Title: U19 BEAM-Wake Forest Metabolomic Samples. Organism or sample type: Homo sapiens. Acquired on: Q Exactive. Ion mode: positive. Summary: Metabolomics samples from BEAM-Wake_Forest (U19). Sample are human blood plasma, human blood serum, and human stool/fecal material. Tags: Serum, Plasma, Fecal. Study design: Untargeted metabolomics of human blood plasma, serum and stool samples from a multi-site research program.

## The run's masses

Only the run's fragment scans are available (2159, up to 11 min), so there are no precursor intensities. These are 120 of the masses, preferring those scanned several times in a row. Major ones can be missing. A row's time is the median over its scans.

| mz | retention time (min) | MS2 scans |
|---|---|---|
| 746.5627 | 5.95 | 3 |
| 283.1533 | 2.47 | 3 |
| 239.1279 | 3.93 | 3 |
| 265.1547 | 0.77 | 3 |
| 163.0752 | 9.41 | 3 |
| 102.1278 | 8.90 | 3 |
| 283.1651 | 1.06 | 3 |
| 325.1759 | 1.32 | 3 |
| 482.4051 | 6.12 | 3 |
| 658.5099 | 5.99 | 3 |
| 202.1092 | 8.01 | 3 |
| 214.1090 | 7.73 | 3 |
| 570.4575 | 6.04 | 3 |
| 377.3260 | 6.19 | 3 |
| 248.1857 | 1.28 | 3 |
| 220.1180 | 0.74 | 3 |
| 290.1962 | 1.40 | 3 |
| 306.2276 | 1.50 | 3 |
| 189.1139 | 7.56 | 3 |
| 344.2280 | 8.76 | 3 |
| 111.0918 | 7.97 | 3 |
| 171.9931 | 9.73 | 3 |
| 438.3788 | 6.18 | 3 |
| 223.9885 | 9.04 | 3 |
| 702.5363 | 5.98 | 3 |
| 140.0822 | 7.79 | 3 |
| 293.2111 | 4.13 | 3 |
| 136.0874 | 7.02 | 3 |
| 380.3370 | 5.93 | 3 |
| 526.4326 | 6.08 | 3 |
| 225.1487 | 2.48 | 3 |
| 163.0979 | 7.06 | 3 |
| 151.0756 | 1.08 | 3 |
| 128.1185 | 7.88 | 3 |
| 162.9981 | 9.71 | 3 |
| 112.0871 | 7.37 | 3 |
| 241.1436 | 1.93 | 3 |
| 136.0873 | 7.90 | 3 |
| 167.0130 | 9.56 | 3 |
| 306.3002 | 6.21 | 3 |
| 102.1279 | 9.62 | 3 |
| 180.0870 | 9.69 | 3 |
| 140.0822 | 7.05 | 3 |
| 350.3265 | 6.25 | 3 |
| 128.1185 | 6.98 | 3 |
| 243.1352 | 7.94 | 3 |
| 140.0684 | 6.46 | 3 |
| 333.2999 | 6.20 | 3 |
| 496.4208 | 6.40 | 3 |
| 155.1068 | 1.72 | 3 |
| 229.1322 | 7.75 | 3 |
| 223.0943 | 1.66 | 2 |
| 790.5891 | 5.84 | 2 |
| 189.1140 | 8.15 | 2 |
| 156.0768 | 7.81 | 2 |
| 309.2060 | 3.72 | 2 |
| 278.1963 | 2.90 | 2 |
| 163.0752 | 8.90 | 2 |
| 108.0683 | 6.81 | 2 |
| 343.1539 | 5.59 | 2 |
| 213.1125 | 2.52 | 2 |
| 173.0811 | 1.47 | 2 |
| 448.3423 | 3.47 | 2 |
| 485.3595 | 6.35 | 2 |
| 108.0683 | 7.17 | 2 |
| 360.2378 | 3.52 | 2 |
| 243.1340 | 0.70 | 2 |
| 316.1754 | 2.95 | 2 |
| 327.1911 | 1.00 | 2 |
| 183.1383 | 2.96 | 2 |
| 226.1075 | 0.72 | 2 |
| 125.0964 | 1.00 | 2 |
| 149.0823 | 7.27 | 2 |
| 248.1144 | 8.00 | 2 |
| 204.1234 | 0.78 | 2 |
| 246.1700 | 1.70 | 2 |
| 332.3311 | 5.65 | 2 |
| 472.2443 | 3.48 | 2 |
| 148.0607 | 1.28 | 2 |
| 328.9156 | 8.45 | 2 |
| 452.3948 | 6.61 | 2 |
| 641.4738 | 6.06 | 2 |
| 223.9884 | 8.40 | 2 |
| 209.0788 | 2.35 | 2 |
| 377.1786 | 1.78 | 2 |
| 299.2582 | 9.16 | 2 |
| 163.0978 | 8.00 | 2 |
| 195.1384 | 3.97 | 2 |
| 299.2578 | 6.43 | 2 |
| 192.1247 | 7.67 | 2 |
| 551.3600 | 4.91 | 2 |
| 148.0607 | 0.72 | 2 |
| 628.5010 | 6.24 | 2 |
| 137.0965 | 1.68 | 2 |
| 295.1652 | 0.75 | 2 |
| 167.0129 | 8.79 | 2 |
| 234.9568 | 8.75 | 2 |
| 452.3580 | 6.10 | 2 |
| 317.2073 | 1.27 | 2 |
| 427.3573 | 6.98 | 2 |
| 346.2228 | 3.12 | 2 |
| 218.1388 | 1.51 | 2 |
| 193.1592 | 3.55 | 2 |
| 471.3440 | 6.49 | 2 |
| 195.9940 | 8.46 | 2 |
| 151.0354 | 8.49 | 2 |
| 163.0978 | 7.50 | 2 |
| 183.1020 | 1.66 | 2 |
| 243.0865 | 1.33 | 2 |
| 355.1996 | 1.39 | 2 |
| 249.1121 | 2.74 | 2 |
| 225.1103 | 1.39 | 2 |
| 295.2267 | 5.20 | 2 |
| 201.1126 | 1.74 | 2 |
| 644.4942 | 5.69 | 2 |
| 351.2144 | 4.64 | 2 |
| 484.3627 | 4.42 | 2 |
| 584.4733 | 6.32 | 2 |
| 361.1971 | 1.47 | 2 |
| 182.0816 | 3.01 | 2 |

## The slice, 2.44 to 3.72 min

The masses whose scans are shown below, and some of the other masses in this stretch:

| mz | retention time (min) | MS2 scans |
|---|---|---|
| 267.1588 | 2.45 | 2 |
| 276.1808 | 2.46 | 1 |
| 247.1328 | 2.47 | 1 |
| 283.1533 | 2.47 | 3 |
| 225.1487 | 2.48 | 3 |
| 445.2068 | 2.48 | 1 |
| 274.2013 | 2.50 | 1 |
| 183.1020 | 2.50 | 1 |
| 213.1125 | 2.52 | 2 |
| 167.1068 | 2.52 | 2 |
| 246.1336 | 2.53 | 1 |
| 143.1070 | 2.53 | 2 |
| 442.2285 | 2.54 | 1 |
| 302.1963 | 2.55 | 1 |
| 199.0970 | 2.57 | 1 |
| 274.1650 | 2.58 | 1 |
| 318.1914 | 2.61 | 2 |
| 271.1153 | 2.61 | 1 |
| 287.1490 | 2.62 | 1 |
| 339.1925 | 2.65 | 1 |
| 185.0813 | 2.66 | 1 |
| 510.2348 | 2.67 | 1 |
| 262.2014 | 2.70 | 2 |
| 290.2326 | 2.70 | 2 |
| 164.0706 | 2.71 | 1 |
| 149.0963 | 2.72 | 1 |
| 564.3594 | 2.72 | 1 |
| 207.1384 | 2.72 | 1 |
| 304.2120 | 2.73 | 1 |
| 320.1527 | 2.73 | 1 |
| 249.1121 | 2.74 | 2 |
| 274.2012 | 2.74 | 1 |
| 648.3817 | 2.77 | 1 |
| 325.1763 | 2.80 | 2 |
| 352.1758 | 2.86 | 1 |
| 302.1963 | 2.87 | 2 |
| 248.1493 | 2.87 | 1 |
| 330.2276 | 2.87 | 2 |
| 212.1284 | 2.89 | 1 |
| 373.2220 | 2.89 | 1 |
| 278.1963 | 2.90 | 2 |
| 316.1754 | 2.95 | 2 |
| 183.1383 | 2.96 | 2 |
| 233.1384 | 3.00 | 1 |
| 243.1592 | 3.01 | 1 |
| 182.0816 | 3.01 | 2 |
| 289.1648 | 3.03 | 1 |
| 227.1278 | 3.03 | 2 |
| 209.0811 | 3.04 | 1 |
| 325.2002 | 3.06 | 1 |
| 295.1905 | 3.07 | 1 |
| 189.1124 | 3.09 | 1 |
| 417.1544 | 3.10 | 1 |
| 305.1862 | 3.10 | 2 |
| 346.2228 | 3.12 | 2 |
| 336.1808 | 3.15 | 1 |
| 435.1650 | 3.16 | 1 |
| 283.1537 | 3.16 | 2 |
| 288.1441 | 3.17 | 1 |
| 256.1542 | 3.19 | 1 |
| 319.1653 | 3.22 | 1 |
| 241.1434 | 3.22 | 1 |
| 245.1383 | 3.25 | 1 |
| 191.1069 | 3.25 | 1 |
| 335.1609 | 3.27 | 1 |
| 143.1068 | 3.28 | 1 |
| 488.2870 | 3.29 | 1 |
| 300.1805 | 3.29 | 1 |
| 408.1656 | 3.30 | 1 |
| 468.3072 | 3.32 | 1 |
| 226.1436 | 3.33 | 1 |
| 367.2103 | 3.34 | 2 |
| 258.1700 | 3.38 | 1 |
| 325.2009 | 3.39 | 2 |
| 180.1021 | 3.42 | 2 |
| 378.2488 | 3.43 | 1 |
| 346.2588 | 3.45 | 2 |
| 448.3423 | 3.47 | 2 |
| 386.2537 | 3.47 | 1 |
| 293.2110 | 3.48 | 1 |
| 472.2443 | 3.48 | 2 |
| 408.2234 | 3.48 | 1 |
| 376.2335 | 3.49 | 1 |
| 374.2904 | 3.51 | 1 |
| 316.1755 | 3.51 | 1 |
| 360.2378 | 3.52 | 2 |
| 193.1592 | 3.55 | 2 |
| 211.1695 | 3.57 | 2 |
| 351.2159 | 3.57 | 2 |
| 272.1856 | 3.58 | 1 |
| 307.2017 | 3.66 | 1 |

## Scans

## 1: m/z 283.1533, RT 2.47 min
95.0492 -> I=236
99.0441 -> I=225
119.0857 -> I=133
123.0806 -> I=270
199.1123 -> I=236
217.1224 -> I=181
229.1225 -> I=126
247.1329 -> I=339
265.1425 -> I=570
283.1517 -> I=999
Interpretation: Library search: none. No confident formula. Precursor loses H2O to 265.1425, 2 H2O to 247.1329, 3 H2O to 229.1225. Fragments with one fitting formula: 123.0806 C8H11O+, 119.0857 C9H11+, 99.0441 C5H7O2+, 95.0492 C6H7O+.

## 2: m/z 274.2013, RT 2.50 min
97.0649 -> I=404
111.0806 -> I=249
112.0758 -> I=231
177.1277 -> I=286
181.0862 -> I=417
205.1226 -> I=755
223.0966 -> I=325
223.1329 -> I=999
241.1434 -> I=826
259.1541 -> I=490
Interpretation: Tentative composition C14H28NO4+. A better scan would help confirm this. Some main peaks are unassigned, so the spectrum may be mixed.

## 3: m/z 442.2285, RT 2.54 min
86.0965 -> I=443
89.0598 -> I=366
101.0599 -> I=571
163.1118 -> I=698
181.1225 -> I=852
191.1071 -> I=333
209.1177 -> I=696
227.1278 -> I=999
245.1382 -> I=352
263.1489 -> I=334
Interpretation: The ion is C18H36NO11+.
Assigned peaks: 89.0598: C4H9O2+; 101.0599: C5H9O2+; 163.1118: C11H15O+; 181.1225: C11H17O2+; 191.1071: C12H15O2+; 209.1177: C12H17O3+; 227.1278: C12H19O4+; 245.1382: C12H21O5+; 263.1489: C12H23O6+

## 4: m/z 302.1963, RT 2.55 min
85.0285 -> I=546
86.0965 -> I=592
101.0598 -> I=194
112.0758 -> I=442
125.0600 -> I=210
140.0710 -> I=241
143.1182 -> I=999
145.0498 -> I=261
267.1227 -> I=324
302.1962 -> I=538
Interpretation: Tentative composition C15H28NO5+. A better scan would help confirm this.
Assigned peaks: 85.0285: C4H5O2+; 86.0965: C5H12N+; 101.0598: C5H9O2+; 112.0758: C6H10NO+; 125.0600: C7H9O2+; 140.0710: C7H10NO2+; 145.0498: C6H9O4+; 302.1962: precursor

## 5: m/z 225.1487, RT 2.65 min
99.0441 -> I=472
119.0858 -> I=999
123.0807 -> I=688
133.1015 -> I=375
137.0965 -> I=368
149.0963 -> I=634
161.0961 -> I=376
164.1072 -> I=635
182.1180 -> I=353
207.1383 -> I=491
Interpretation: Likely formula C13H20O3 ([M+H]+, ion C13H21O3+).
Assigned peaks: 99.0441: C5H7O2+; 119.0858: C9H11+; 123.0807: C8H11O+; 133.1015: C10H13+ (C3H8O3 lost); 137.0965: C9H13O+ (C4H8O2 lost); 149.0963: C10H13O+ (C3H8O2 lost); 161.0961: C11H13O+; 207.1383: C13H19O2+ (H2O lost)

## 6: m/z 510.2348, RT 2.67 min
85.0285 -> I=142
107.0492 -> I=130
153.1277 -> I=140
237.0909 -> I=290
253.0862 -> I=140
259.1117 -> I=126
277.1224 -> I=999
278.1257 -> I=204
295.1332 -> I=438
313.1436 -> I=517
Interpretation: Likely formula C25H32O10 ([M+NH4]+, ion C25H36NO10+).
Assigned peaks: 85.0285: C4H5O2+; 107.0492: C7H7O+; 153.1277: C10H17O+; 237.0909: C16H13O2+; 253.0862: C16H13O3+; 259.1117: C19H15O+; 277.1224: C19H17O2+; 313.1436: C19H21O4+

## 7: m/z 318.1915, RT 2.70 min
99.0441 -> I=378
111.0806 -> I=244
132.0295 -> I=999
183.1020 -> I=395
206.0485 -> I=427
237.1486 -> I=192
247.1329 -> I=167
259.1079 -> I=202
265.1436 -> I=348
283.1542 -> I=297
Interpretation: Tentative composition C15H28NO6+. A better scan would help confirm this.
Assigned peaks: 99.0441: C5H7O2+; 111.0806: C7H11O+; 183.1020: C10H15O3+; 237.1486: C14H21O3+; 247.1329: C15H19O3+; 265.1436: C15H21O4+ (2 H2O + NH3 lost); 283.1542: C15H23O5+ (H2O + NH3 lost)

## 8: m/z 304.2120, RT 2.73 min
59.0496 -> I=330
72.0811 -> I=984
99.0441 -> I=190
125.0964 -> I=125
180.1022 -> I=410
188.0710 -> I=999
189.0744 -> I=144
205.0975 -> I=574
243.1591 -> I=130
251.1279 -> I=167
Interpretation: The ion is C15H30NO5+. A better scan would help confirm this.

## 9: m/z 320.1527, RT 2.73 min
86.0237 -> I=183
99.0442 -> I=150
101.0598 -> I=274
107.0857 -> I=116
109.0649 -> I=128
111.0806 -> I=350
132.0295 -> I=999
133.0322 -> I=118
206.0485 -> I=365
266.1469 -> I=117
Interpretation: Tentative composition C14H26NO5S+.
Assigned peaks: 86.0237: C3H4NO2+; 99.0442: C5H7O2+; 101.0598: C5H9O2+; 107.0857: C8H11+; 109.0649: C7H9O+; 111.0806: C7H11O+; 132.0295: C4H6NO4+; 206.0485: C7H12NO4S+

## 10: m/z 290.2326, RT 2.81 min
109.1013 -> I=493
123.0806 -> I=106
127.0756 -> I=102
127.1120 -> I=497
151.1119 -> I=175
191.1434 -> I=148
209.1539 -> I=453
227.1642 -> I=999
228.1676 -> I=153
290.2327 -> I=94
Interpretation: Likely formula C15H28O4 ([M+NH4]+, ion C15H32NO4+).
Assigned peaks: 109.1013: C8H13+; 123.0806: C8H11O+; 127.0756: C7H11O2+; 127.1120: C8H15O+; 151.1119: C10H15O+; 191.1434: C13H19O+; 209.1539: C13H21O2+; 227.1642: C13H23O3+; 290.2327: precursor

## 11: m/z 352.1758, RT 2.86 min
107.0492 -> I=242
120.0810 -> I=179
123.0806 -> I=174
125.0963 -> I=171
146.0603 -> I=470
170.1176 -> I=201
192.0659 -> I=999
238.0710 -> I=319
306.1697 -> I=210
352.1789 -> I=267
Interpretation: Likely formula C18H25NO6 ([M+H]+, ion C18H26NO6+). Class: Carboxylic acids and derivatives.
Assigned peaks: 107.0492: C7H7O+; 120.0810: C8H10N+; 123.0806: C8H11O+; 125.0963: C8H13O+; 146.0603: C9H8NO+; 170.1176: C9H16NO2+; 192.0659: C10H10NO3+; 238.0710: C11H12NO5+; 306.1697: C17H24NO4+ (CH2O2 lost); 352.1789: precursor

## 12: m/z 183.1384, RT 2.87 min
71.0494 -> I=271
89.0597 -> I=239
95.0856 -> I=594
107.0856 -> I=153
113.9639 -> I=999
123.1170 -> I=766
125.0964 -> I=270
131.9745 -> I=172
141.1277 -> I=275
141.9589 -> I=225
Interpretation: Likely formula C11H18O2 ([M+H]+, ion C11H19O2+).
Assigned peaks: 71.0494: C4H7O+; 95.0856: C7H11+ (C4H8O2 lost); 107.0856: C8H11+ (C3H8O2 lost); 123.1170: C9H15+ (C2H4O2 lost); 125.0964: C8H13O+ (C3H6O lost); 141.1277: C9H17O+ (C2H2O lost)

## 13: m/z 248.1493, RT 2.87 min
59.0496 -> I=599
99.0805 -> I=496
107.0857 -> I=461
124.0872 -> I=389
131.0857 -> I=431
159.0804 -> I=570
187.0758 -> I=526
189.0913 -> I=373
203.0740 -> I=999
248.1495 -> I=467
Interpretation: The ion is C11H22NO5+.
Assigned peaks: 59.0496: C3H7O+; 99.0805: C6H11O+; 107.0857: C8H11+; 131.0857: C10H11+; 159.0804: C11H11O+; 248.1495: precursor

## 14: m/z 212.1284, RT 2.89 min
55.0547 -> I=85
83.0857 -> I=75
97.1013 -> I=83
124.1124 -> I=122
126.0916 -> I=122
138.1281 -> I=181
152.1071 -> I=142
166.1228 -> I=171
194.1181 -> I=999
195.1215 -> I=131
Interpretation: Likely formula C11H17NO3 ([M+H]+, ion C11H18NO3+).
Assigned peaks: 55.0547: C4H7+; 83.0857: C6H11+; 97.1013: C7H13+; 124.1124: C8H14N+ (C3H4O3 lost); 126.0916: C7H12NO+ (C4H6O2 lost); 138.1281: C9H16N+ (C2H2O3 lost); 152.1071: C9H14NO+ (C2H4O2 lost); 166.1228: C10H16NO+ (CH2O2 lost); 194.1181: C11H16NO2+ (H2O lost)

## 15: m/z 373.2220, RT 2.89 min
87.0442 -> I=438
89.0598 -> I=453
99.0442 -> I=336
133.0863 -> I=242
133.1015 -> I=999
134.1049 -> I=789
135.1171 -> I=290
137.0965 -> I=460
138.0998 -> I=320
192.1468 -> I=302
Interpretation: Likely formula C19H32O7 ([M+H]+, ion C19H33O7+).
Assigned peaks: 87.0442: C4H7O2+; 89.0598: C4H9O2+; 99.0442: C5H7O2+; 133.0863: C6H13O3+; 133.1015: C10H13+; 135.1171: C10H15+; 137.0965: C9H13O+

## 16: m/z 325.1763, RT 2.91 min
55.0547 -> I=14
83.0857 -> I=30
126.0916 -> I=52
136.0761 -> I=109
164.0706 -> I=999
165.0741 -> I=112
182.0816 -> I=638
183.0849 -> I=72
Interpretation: Tentative composition C16H25N2O5+. This spectrum alone may not be enough to confirm it.
Assigned peaks: 126.0916: C7H12NO+; 136.0761: C8H10NO+; 164.0706: C9H10NO2+; 182.0816: C9H12NO3+

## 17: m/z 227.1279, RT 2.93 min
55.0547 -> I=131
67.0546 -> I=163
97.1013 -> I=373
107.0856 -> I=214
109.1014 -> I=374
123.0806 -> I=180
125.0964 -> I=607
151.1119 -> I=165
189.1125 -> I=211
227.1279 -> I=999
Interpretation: Likely formula C12H18O4 ([M+H]+, ion C12H19O4+).
Assigned peaks: 55.0547: C4H7+; 67.0546: C5H7+; 97.1013: C7H13+; 107.0856: C8H11+; 109.1014: C8H13+; 123.0806: C8H11O+; 125.0964: C8H13O+; 151.1119: C10H15O+ (C2H4O3 lost); 189.1125: C9H17O4+ (C3H2 lost); 227.1279: precursor

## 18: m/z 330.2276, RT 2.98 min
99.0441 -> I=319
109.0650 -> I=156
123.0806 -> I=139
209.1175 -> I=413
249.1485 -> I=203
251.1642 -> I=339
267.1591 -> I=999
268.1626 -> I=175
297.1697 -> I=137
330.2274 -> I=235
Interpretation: Likely formula C17H28O5 ([M+NH4]+, ion C17H32NO5+).
Candidates for C17H28O5 [M+NH4]+, with the chance of each: Arteether, CCOC1OC2OC3(C)CCC4C(C)CCC(C1C)C24OO3: 0.22; other: 0.78
Assigned peaks: 99.0441: C5H7O2+; 109.0650: C7H9O+; 123.0806: C8H11O+; 249.1485: C15H21O3+; 251.1642: C15H23O3+; 267.1591: C15H23O4+; 330.2274: precursor

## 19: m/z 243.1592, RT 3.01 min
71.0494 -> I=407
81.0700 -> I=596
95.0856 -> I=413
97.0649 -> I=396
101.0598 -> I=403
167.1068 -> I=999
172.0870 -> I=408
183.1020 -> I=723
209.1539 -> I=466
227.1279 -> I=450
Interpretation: Likely formula C13H22O4 ([M+H]+, ion C13H23O4+).
Assigned peaks: 71.0494: C4H7O+; 81.0700: C6H9+; 95.0856: C7H11+; 97.0649: C6H9O+; 101.0598: C5H9O2+; 167.1068: C10H15O2+ (C3H8O2 lost); 183.1020: C10H15O3+ (C3H8O lost); 227.1279: C12H19O4+ (CH4 lost)

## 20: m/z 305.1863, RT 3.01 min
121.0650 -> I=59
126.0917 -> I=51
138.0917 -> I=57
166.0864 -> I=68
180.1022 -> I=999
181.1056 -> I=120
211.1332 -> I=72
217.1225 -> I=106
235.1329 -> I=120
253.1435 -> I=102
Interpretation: The ion is C17H25N2O3+. A better scan would help confirm this.
Assigned peaks: 121.0650: C8H9O+; 126.0917: C7H12NO+; 138.0917: C8H12NO+; 166.0864: C9H12NO2+; 180.1022: C10H14NO2+; 211.1332: C12H19O3+ (C5H6N2 lost); 217.1225: C14H17O2+ (C3H8N2O lost); 235.1329: C14H19O3+ (C3H6N2 lost)

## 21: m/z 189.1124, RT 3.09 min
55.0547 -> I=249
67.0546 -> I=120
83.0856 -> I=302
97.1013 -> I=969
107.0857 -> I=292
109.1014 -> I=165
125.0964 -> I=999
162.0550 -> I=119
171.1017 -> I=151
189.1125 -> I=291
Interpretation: The ion is C9H17O4+. Class: Fatty Acyls.
Assigned peaks: 55.0547: C4H7+; 67.0546: C5H7+; 83.0856: C6H11+; 97.1013: C7H13+ (C2H4O4 lost); 107.0857: C8H11+; 109.1014: C8H13+ (CH4O4 lost); 125.0964: C8H13O+ (CH2O2 + H2O lost); 171.1017: C9H15O3+ (H2O lost); 189.1125: precursor

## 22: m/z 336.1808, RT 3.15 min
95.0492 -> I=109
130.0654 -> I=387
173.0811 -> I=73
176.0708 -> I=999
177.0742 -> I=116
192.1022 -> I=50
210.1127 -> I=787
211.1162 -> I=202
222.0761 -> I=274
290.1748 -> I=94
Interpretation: Likely formula C18H25NO5 ([M+H]+, ion C18H26NO5+). Class: Carboxylic acids and derivatives.
Candidates for C18H25NO5 [M+H]+, with the chance of each: CCCCCC(=O)CC(NC(Cc1ccccc1)C(=O)O)C(=O)O (in silico): 0.17; other: 0.83
Assigned peaks: 95.0492: C6H7O+; 130.0654: C9H8N+; 173.0811: C8H13O4+; 176.0708: C10H10NO2+; 192.1022: C11H14NO2+; 210.1127: C11H16NO3+; 222.0761: C11H12NO4+; 290.1748: C17H24NO3+ (CH2O2 lost)

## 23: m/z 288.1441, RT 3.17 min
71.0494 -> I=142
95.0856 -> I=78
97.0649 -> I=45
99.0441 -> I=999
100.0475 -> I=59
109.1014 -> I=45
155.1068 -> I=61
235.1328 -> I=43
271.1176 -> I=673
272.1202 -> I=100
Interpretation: Likely formula C13H18O6 ([M+NH4]+, ion C13H22NO6+).
Assigned peaks: 71.0494: C4H7O+; 95.0856: C7H11+; 97.0649: C6H9O+; 99.0441: C5H7O2+; 109.1014: C8H13+; 155.1068: C9H15O2+; 271.1176: C13H19O6+ (NH3 lost)

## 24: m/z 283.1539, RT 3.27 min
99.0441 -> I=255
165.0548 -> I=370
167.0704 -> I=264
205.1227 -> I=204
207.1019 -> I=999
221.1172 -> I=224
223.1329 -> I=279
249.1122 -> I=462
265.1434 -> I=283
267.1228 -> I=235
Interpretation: Tentative composition C15H23O5+.
Assigned peaks: 99.0441: C5H7O2+; 165.0548: C9H9O3+; 167.0704: C9H11O3+; 205.1227: C13H17O2+ (C2H6O3 lost); 207.1019: C12H15O3+ (C3H8O2 lost); 221.1172: C13H17O3+ (C2H6O2 lost); 223.1329: C13H19O3+ (C2H4O2 lost); 249.1122: C14H17O4+; 265.1434: C15H21O4+ (H2O lost); 267.1228: C14H19O5+ (CH4 lost)

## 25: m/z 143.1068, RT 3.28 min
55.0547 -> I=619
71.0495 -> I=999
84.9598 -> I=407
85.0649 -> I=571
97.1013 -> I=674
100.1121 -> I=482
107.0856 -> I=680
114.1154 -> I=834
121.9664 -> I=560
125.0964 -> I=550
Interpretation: Likely formula C8H14O2 ([M+H]+, ion C8H15O2+).
Candidates for C8H14O2 [M+H]+, with the chance of each: CCCC1CCCC(=O)O1: 0.11; other: 0.89
Assigned peaks: 55.0547: C4H7+ (C4H8O2 lost); 71.0495: C4H7O+ (C4H8O lost); 85.0649: C5H9O+ (C3H6O lost); 97.1013: C7H13+ (CH2O2 lost); 107.0856: C8H11+ (2 H2O lost); 125.0964: C8H13O+ (H2O lost)

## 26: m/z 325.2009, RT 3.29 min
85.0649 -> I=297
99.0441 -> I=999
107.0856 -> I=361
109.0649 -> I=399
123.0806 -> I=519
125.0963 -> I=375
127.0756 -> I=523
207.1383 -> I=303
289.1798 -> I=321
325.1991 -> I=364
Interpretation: The ion is C18H29O5+. A better scan would help confirm this.
Assigned peaks: 85.0649: C5H9O+; 99.0441: C5H7O2+; 107.0856: C8H11+; 109.0649: C7H9O+; 123.0806: C8H11O+; 125.0963: C8H13O+; 127.0756: C7H11O2+; 207.1383: C13H19O2+; 289.1798: C18H25O3+ (2 H2O lost); 325.1991: precursor

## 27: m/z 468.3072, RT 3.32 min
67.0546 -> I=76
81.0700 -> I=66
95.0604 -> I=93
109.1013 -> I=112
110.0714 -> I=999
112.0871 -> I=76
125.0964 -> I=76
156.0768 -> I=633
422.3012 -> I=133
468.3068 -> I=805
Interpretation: Likely formula C24H41N3O6 ([M+H]+, ion C24H42N3O6+).
Assigned peaks: 67.0546: C5H7+; 81.0700: C6H9+; 95.0604: C5H7N2+; 109.1013: C8H13+; 110.0714: C5H8N3+; 112.0871: C5H10N3+; 125.0964: C8H13O+; 156.0768: C6H10N3O2+; 422.3012: C23H40N3O4+ (CH2O2 lost); 468.3068: precursor

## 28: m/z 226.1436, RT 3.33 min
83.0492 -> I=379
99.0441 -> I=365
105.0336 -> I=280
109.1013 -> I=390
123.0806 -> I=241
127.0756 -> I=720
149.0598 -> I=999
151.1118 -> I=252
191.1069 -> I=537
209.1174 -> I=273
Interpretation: The ion is C12H20NO3+.
Assigned peaks: 83.0492: C5H7O+; 99.0441: C5H7O2+; 105.0336: C7H5O+; 109.1013: C8H13+; 123.0806: C8H11O+; 127.0756: C7H11O2+ (C5H9NO lost); 149.0598: C9H9O2+; 151.1118: C10H15O+ (C2H5NO2 lost); 191.1069: C12H15O2+ (H2O + NH3 lost); 209.1174: C12H17O3+ (NH3 lost)

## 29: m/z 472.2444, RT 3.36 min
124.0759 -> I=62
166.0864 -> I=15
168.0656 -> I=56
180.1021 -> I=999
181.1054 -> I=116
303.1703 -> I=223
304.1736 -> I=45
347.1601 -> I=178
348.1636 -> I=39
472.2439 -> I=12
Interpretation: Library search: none. Ranked ion formulas (unconfirmed): C25H34N3O6+, score 0.52. Top candidate: [M+H]+ of C25H33N3O6. Under C25H34N3O6+: assigned product ions: 347.1601 C18H23N2O5+, 303.1703 C17H23N2O3+, 180.1021 C10H14NO2+, 168.0656 C8H10NO3+, 124.0759 C7H10NO+.

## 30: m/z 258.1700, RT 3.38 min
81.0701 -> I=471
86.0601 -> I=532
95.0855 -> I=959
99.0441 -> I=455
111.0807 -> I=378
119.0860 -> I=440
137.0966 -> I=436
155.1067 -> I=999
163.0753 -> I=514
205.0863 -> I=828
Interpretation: The ion is C13H24NO4+.
Assigned peaks: 81.0701: C6H9+; 95.0855: C7H11+; 99.0441: C5H7O2+; 111.0807: C7H11O+; 119.0860: C9H11+; 137.0966: C9H13O+; 155.1067: C9H15O2+; 163.0753: C10H11O2+

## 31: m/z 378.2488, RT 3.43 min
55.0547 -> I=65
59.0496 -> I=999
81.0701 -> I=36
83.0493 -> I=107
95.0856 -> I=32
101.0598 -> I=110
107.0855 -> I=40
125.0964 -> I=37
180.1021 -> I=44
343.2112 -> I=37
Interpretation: Likely formula C18H32O7 ([M+NH4]+, ion C18H36NO7+).
Assigned peaks: 55.0547: C4H7+; 59.0496: C3H7O+; 83.0493: C5H7O+; 101.0598: C5H9O2+; 180.1021: C10H14NO2+

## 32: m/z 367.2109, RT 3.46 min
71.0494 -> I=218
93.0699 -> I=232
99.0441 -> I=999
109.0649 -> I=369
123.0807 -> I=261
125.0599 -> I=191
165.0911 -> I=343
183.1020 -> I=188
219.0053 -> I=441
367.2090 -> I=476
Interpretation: Tentative composition C18H32NaO6+.
Assigned peaks: 71.0494: C4H7O+; 93.0699: C7H9+; 99.0441: C5H7O2+; 109.0649: C7H9O+; 123.0807: C8H11O+; 125.0599: C7H9O2+; 165.0911: C10H13O2+; 183.1020: C10H15O3+; 367.2090: precursor

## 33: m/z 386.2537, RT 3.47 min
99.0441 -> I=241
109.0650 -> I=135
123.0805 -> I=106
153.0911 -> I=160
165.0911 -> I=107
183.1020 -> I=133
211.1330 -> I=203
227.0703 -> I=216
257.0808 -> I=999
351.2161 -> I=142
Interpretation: Tentative composition C20H36NO6+.
Assigned peaks: 99.0441: C5H7O2+; 109.0650: C7H9O+; 123.0805: C8H11O+; 153.0911: C9H13O2+; 165.0911: C10H13O2+; 183.1020: C10H15O3+; 211.1330: C12H19O3+; 351.2161: C20H31O5+ (H2O + NH3 lost)

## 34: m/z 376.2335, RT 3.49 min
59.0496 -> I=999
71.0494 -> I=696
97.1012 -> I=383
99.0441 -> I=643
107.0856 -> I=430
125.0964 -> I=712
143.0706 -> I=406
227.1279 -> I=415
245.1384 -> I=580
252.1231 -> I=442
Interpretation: Likely formula C18H30O7 ([M+NH4]+, ion C18H34NO7+).
Assigned peaks: 59.0496: C3H7O+; 71.0494: C4H7O+; 97.1012: C7H13+; 99.0441: C5H7O2+; 107.0856: C8H11+; 125.0964: C8H13O+; 143.0706: C7H11O3+; 227.1279: C12H19O4+; 245.1384: C12H21O5+

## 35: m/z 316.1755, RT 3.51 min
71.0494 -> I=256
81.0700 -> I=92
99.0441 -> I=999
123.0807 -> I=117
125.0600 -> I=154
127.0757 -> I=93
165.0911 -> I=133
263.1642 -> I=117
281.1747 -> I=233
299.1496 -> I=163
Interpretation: Likely formula C15H22O6 ([M+NH4]+, ion C15H26NO6+).
Assigned peaks: 71.0494: C4H7O+; 81.0700: C6H9+; 99.0441: C5H7O2+; 123.0807: C8H11O+; 125.0600: C7H9O2+; 127.0757: C7H11O2+; 165.0911: C10H13O2+; 299.1496: C15H23O6+ (NH3 lost)

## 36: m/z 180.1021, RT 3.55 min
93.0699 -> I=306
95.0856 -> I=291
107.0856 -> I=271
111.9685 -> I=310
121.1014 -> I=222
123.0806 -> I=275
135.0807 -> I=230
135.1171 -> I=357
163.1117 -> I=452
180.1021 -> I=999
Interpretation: The ion is C10H14NO2+. May be an in-source fragment.
Assigned peaks: 93.0699: C7H9+ (C3H5NO2 lost); 95.0856: C7H11+ (C3H3NO2 lost); 107.0856: C8H11+ (C2H3NO2 lost); 121.1014: C9H13+ (CHNO2 lost); 123.0806: C8H11O+ (C2H3NO lost); 135.0807: C9H11O+ (CH3NO lost); 180.1021: precursor

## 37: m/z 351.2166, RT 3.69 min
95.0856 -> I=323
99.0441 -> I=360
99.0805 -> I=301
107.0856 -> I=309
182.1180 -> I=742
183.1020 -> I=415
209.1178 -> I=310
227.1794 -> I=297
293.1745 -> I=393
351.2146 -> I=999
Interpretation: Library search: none. No confident formula. Fragments with one fitting formula: 107.0856 C8H11+, 99.0805 C6H11O+, 99.0441 C5H7O2+, 95.0856 C7H11+.

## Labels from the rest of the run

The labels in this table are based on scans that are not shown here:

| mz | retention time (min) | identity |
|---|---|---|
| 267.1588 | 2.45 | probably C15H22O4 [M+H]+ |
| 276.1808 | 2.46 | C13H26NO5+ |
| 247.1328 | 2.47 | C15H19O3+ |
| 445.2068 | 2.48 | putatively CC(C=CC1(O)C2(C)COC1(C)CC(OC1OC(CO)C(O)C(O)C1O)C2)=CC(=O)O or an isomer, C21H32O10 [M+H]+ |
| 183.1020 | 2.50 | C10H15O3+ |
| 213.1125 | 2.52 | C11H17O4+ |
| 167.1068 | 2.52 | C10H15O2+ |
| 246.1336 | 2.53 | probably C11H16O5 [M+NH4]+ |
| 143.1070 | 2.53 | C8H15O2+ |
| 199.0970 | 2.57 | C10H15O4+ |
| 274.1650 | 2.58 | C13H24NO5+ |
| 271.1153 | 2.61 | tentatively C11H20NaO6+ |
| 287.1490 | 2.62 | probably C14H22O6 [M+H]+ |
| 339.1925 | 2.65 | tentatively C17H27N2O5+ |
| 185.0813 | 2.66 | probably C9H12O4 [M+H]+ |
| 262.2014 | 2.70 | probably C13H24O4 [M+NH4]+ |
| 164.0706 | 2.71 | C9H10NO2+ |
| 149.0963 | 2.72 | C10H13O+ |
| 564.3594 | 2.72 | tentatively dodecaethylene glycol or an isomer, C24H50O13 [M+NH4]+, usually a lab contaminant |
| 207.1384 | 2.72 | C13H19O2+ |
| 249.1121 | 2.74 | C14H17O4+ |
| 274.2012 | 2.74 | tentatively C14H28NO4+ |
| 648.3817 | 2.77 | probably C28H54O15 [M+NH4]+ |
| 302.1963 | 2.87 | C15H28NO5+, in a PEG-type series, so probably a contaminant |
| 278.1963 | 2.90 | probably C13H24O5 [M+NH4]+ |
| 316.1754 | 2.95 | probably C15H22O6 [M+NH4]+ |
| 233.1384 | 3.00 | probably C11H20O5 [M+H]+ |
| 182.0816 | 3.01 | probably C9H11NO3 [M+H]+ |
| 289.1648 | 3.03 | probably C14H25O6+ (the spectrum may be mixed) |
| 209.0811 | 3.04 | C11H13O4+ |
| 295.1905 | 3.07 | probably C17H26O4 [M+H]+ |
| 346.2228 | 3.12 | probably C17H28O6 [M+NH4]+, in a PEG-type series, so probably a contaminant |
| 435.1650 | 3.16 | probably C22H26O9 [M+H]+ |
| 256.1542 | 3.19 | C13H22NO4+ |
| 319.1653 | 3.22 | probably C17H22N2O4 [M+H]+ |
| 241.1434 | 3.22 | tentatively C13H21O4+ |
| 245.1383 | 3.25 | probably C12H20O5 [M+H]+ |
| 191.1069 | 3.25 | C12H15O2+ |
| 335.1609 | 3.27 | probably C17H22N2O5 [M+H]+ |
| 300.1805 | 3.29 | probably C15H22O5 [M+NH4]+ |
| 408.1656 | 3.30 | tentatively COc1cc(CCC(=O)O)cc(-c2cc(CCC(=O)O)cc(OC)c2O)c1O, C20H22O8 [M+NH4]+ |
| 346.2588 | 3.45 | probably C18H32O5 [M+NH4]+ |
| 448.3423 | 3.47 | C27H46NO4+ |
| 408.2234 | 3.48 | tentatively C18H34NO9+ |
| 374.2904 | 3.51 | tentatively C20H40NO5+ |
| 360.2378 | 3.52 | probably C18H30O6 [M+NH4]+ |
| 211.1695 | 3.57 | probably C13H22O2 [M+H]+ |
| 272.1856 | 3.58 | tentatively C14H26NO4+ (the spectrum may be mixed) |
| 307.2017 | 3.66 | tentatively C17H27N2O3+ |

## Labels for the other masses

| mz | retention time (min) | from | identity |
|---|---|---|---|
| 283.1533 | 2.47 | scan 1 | no label |
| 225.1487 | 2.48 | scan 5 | probably C13H20O3 [M+H]+ |
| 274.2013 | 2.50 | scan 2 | tentatively C14H28NO4+ (the spectrum may be mixed) |
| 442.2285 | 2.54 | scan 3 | C18H36NO11+ |
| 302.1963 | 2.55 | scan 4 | tentatively C15H28NO5+, in a PEG-type series, so probably a contaminant |
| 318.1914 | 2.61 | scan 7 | tentatively C15H28NO6+ |
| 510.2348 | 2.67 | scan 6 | probably C25H32O10 [M+NH4]+ |
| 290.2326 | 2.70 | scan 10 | probably C15H28O4 [M+NH4]+ |
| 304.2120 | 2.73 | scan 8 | probably C15H30NO5+ |
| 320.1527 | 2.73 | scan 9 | tentatively C14H26NO5S+ |
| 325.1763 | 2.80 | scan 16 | tentatively C16H25N2O5+ |
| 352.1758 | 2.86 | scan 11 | probably C18H25NO6 [M+H]+ |
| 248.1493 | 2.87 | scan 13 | C11H22NO5+ |
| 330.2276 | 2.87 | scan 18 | probably C17H28O5 [M+NH4]+ |
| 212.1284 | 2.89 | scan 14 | probably C11H17NO3 [M+H]+ |
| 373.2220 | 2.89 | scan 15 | probably C19H32O7 [M+H]+ |
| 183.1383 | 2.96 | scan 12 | probably C11H18O2 [M+H]+ |
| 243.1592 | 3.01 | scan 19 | probably C13H22O4 [M+H]+ |
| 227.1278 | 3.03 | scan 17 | probably C12H18O4 [M+H]+ |
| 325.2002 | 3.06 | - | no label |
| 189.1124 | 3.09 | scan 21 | C9H17O4+ |
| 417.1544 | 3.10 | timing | probably [M+H-H2O]+ of the molecule that gives 435.1650 (C22H26O9) |
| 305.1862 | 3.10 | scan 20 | probably C17H25N2O3+ |
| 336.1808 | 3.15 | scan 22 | probably C18H25NO5 [M+H]+ |
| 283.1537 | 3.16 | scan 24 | tentatively C15H23O5+ |
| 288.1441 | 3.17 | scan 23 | probably C13H18O6 [M+NH4]+ |
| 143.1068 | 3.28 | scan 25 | probably C8H14O2 [M+H]+ |
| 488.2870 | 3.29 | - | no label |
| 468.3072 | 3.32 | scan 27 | probably C24H41N3O6 [M+H]+ |
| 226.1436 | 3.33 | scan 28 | C12H20NO3+ |
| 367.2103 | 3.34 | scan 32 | tentatively C18H32NaO6+ |
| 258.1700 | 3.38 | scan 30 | C13H24NO4+, in a PEG-type series, so probably a contaminant |
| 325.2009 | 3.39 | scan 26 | probably C18H29O5+ |
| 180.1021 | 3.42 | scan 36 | C10H14NO2+ |
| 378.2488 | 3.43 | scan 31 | probably C18H32O7 [M+NH4]+ |
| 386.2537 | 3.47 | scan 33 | tentatively C20H36NO6+ |
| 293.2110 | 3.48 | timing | probably [M+H-2H2O]+ of the molecule that gives 346.2588 (C18H32O5) |
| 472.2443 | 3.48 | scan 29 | no label |
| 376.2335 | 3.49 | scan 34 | probably C18H30O7 [M+NH4]+ |
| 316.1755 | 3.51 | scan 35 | probably C15H22O6 [M+NH4]+ |
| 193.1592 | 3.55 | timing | probably [M+H-H2O]+ of the molecule that gives 211.1695 (C13H22O2) |
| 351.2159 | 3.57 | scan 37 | no label |

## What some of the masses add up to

- At 3.16 min, 2 masses probably come from one molecule, C22H26O9: 435.1650 [M+H]+ and 417.1544 [M+H-H2O]+.
- At 3.45 min, 2 masses probably come from one molecule, C18H32O5: 346.2588 [M+NH4]+ and 293.2110 [M+H-2H2O]+.
- At 3.57 min, 2 masses probably come from one molecule, C13H22O2: 211.1695 [M+H]+ and 193.1592 [M+H-H2O]+.